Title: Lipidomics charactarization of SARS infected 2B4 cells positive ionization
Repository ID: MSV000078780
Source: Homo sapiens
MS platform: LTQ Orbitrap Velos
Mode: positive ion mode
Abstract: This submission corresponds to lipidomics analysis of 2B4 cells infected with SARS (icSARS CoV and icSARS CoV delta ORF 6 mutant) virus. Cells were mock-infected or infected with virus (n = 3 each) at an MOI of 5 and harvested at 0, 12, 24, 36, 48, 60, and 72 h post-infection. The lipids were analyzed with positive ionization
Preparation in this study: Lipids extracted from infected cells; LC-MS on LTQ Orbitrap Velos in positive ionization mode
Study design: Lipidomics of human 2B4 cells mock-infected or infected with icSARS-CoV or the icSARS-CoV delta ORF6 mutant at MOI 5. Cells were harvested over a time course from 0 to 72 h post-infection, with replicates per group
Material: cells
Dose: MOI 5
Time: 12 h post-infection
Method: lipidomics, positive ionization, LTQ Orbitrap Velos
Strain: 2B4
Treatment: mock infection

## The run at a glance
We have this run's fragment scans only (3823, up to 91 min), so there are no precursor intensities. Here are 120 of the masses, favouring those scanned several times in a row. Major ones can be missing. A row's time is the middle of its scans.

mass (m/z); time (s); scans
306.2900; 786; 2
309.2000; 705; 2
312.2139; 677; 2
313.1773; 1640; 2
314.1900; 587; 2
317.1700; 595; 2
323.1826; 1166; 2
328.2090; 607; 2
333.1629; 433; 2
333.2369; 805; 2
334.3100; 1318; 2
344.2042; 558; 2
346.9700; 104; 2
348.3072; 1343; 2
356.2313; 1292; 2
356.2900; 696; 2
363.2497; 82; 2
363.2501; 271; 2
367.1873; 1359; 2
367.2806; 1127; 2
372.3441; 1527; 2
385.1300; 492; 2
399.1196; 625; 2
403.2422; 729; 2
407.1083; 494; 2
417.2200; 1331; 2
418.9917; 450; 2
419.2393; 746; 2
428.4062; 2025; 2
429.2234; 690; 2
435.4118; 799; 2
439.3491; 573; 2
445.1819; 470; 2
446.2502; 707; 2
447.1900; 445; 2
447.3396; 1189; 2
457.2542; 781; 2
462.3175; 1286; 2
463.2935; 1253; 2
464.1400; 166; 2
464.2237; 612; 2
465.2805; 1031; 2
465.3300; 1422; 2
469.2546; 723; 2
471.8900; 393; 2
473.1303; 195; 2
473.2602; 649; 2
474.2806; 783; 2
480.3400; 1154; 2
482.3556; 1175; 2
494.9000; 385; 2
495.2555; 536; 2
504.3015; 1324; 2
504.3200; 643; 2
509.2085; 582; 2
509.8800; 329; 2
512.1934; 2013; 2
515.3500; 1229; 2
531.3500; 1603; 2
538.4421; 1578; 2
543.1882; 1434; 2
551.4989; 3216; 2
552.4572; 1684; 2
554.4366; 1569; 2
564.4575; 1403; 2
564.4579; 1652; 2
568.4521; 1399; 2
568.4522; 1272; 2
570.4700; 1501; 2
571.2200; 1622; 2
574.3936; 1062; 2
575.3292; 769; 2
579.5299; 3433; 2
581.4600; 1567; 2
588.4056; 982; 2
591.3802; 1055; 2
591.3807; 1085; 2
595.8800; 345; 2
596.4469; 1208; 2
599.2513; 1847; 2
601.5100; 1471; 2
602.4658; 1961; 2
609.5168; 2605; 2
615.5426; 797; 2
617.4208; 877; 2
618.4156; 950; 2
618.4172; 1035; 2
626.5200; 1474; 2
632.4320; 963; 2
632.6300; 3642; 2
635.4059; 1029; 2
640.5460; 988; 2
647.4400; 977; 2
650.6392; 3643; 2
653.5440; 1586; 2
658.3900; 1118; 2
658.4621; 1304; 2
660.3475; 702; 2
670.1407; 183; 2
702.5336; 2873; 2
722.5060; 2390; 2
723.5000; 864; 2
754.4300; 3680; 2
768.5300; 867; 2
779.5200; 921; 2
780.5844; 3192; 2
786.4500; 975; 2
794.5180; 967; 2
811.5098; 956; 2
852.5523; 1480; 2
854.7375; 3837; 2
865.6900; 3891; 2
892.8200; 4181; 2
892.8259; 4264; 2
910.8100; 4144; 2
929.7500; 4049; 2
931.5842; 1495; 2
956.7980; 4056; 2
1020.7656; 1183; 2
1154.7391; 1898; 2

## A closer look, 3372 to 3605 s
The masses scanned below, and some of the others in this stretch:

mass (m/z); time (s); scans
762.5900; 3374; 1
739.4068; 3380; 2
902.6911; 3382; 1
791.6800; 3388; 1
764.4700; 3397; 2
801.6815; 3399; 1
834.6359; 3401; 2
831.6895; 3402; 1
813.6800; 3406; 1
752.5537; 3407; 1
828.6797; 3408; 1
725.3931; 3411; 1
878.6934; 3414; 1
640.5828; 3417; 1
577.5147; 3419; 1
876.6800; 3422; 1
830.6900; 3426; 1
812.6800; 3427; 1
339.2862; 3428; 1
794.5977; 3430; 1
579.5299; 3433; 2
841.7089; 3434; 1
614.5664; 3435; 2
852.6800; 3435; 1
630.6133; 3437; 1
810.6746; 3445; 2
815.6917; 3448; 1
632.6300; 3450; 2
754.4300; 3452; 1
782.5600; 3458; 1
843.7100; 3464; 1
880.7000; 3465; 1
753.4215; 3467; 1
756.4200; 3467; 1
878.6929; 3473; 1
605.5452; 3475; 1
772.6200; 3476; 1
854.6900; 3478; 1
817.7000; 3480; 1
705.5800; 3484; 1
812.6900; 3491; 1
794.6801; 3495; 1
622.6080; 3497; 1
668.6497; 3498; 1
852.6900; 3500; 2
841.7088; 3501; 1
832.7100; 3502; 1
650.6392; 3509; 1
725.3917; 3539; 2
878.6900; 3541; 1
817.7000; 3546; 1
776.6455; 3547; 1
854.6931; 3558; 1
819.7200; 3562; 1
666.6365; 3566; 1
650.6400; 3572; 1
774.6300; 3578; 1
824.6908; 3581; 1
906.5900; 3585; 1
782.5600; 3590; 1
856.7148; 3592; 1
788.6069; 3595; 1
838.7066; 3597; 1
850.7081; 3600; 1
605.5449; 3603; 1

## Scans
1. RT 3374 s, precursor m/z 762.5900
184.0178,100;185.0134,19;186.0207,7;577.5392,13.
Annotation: Tentative composition C42H85NO8P+. Much of the strong signal is not assigned to this ion.

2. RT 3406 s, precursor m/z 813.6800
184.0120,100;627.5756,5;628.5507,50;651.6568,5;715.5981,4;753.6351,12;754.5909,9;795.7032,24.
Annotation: Tentative composition C47H94N2O6P+. This scan alone may not settle the call.

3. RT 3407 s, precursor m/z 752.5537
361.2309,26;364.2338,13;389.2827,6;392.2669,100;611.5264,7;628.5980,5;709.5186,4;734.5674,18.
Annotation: Tentative composition C43H79NO7P+.

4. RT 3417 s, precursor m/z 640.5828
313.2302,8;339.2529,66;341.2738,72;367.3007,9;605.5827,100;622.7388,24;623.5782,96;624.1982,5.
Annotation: Ion formula C39H78NO5+; adduct and structure open. This scan alone may not settle the call.

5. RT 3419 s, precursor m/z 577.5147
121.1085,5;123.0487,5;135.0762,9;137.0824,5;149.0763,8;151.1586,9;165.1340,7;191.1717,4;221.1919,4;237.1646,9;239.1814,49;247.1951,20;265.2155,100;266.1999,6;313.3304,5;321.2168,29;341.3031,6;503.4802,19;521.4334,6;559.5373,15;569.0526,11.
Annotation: Tentative composition C37H69O4+.

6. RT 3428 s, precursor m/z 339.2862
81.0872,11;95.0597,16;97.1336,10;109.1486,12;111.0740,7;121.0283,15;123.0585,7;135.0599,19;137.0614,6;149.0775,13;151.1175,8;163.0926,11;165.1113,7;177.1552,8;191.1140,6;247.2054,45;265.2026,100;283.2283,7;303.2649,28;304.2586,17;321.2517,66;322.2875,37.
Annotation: Precursor loses 2 H2O to 303.2649. Ion formula C21H39O3+; adduct and structure open. This scan alone may not settle the call. Much of the strong signal is not assigned to this ion.

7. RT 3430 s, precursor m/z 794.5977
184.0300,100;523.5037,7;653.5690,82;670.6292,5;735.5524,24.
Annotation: Tentative composition C46H85NO7P+. This scan alone may not settle the call.

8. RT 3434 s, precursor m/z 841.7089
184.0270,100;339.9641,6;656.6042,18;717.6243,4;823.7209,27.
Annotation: Tentative composition C49H98N2O6P+.

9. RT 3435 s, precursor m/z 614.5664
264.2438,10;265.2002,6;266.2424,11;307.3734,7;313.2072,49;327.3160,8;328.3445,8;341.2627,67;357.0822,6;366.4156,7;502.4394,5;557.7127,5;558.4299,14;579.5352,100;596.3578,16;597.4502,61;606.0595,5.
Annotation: Tentative composition C37H76NO5+.

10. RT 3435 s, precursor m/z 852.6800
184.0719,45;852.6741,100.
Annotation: C50H95NO7P+; most likely C50H94NO7P as [M+H]+. No structure assigned. This scan alone may not settle the call.

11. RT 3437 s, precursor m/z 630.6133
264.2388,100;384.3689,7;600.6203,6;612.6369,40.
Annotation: Tentative composition C42H80NO2+. This scan alone may not settle the call. Much of the strong signal is not assigned to this ion.

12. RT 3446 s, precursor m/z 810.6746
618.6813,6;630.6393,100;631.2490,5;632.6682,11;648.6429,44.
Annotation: Ion formula C48H92NO8+; adduct and structure open. This scan alone may not settle the call.

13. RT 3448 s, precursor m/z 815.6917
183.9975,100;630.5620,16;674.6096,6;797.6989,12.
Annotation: Tentative composition C47H96N2O6P+. This scan alone may not settle the call. Much of the strong signal is not assigned to this ion.

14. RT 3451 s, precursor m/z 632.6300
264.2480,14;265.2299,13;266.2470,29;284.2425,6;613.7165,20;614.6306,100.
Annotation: Tentative composition C42H82NO2+. This scan alone may not settle the call. Much of the strong signal is not assigned to this ion.

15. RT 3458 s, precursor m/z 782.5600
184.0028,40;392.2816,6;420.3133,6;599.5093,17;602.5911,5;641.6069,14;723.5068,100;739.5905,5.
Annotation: Tentative composition C42H82NNaO8P+. This scan alone may not settle the call. Much of the strong signal is not assigned to this ion.

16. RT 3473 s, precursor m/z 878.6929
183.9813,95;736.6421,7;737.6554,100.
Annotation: Tentative composition C52H97NO7P+. This scan alone may not settle the call.

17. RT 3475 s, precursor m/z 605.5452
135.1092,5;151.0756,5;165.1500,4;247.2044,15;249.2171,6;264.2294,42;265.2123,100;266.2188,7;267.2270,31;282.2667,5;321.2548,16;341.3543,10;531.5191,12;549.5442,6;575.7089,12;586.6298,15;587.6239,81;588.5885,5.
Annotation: Ion formula C39H73O4+; adduct and structure open. This scan alone may not settle the call. Much of the strong signal is not assigned to this ion.

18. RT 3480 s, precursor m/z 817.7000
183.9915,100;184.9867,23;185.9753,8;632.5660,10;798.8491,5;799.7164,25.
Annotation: Tentative composition C47H96N2O6P+. What was isolated is the M+2 isotope of that ion.

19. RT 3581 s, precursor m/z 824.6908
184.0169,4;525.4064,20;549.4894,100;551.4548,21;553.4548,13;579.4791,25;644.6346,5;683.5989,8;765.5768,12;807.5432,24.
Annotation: Tentative composition C49H94NO8+. This scan alone may not settle the call.

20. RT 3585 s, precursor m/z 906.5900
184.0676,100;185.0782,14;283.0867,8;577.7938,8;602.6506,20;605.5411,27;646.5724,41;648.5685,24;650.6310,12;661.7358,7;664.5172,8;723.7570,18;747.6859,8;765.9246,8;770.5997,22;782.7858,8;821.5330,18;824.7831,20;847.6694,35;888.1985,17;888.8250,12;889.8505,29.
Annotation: Tentative composition C47H87NO13P+. What was isolated is the M+2 isotope of that ion.

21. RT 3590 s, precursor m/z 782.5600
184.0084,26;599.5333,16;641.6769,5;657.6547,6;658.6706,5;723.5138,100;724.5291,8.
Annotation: A weak lead: PC 34:1, C42H82NO8P, [M+Na]+. This scan alone may not settle the call.

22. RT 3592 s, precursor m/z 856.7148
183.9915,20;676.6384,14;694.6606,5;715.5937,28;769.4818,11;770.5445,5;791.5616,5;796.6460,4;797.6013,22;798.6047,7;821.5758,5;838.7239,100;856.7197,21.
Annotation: Tentative composition C50H98NO9+. This scan alone may not settle the call. Much of the strong signal is not assigned to this ion.

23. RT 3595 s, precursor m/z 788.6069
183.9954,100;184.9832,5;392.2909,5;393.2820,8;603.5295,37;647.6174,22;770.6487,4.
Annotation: Tentative composition C44H87NO8P+. This scan alone may not settle the call.

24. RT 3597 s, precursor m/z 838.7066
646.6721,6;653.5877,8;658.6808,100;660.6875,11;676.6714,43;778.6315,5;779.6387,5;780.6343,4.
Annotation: C50H96NO8+; most likely C50H95NO8 as [M+H]+. No structure assigned. This scan alone may not settle the call.

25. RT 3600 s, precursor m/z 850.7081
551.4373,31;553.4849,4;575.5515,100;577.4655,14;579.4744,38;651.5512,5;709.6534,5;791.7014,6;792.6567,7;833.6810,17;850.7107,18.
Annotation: Precursor loses NH3 to 833.6810. Tentative composition C51H96NO8+. This scan alone may not settle the call.

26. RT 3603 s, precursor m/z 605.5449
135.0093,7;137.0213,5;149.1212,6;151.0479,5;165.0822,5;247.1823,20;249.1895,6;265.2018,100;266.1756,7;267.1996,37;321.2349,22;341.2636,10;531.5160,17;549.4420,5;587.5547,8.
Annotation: Ion formula C39H73O4+; adduct and structure open. This scan alone may not settle the call.

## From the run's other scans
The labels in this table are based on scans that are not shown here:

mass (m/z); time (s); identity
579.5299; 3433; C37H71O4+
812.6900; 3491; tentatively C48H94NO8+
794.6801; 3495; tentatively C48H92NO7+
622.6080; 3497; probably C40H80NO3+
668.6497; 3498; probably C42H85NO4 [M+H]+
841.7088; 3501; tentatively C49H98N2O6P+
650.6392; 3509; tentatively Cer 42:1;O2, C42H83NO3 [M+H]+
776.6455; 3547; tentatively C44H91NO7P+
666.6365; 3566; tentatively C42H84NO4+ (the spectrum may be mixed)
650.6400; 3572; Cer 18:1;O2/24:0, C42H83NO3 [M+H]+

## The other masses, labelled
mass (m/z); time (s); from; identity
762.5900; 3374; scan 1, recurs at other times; tentatively C42H85NO8P+ (the spectrum may be mixed) (perhaps background, or a peak's tail)
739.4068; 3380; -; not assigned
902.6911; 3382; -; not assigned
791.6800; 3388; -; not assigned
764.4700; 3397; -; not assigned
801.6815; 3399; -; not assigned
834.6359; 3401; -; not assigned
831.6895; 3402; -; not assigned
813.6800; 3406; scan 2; tentatively C47H94N2O6P+
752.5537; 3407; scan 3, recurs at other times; tentatively C43H79NO7P+ (perhaps background, or a peak's tail)
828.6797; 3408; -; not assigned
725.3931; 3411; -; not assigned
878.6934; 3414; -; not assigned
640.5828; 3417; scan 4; probably C39H78NO5+
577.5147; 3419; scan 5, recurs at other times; tentatively C37H69O4+ (perhaps background, or a peak's tail)
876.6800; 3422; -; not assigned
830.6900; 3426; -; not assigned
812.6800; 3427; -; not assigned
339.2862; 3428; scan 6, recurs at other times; probably C21H39O3+ (the spectrum may be mixed) (perhaps background, or a peak's tail)
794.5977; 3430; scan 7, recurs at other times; tentatively C46H85NO7P+ (perhaps background, or a peak's tail)
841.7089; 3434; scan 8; tentatively C49H98N2O6P+
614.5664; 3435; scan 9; tentatively C37H76NO5+
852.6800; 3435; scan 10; probably C50H94NO7P [M+H]+
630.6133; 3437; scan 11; tentatively C42H80NO2+ (the spectrum may be mixed)
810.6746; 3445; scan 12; probably C48H92NO8+
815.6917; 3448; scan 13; tentatively C47H96N2O6P+ (the spectrum may be mixed)
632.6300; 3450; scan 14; tentatively C42H82NO2+ (the spectrum may be mixed)
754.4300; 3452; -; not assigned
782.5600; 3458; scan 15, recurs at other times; tentatively C42H82NNaO8P+ (the spectrum may be mixed) (perhaps background, or a peak's tail)
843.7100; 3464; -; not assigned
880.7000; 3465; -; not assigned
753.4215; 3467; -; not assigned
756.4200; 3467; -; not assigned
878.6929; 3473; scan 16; tentatively C52H97NO7P+
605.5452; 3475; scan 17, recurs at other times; probably C39H73O4+ (the spectrum may be mixed) (perhaps background, or a peak's tail)
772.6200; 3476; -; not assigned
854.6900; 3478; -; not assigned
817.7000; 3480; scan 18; perhaps an isotope peak of C47H96N2O6P+
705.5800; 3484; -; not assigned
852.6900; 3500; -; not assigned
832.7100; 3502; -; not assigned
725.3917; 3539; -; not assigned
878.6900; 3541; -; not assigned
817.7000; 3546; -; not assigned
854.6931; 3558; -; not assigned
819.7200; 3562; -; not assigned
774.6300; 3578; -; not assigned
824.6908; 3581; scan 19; tentatively C49H94NO8+
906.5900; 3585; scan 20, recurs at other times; perhaps an isotope peak of C47H87NO13P+ (perhaps background, or a peak's tail)
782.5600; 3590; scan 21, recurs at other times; tentatively PC 34:1, C42H82NO8P [M+Na]+ (perhaps background, or a peak's tail)
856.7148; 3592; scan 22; tentatively C50H98NO9+ (the spectrum may be mixed)
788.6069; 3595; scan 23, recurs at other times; tentatively C44H87NO8P+ (perhaps background, or a peak's tail)
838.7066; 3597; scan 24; probably C50H95NO8 [M+H]+
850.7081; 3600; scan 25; tentatively C51H96NO8+
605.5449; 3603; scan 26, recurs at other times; probably C39H73O4+ (perhaps background, or a peak's tail)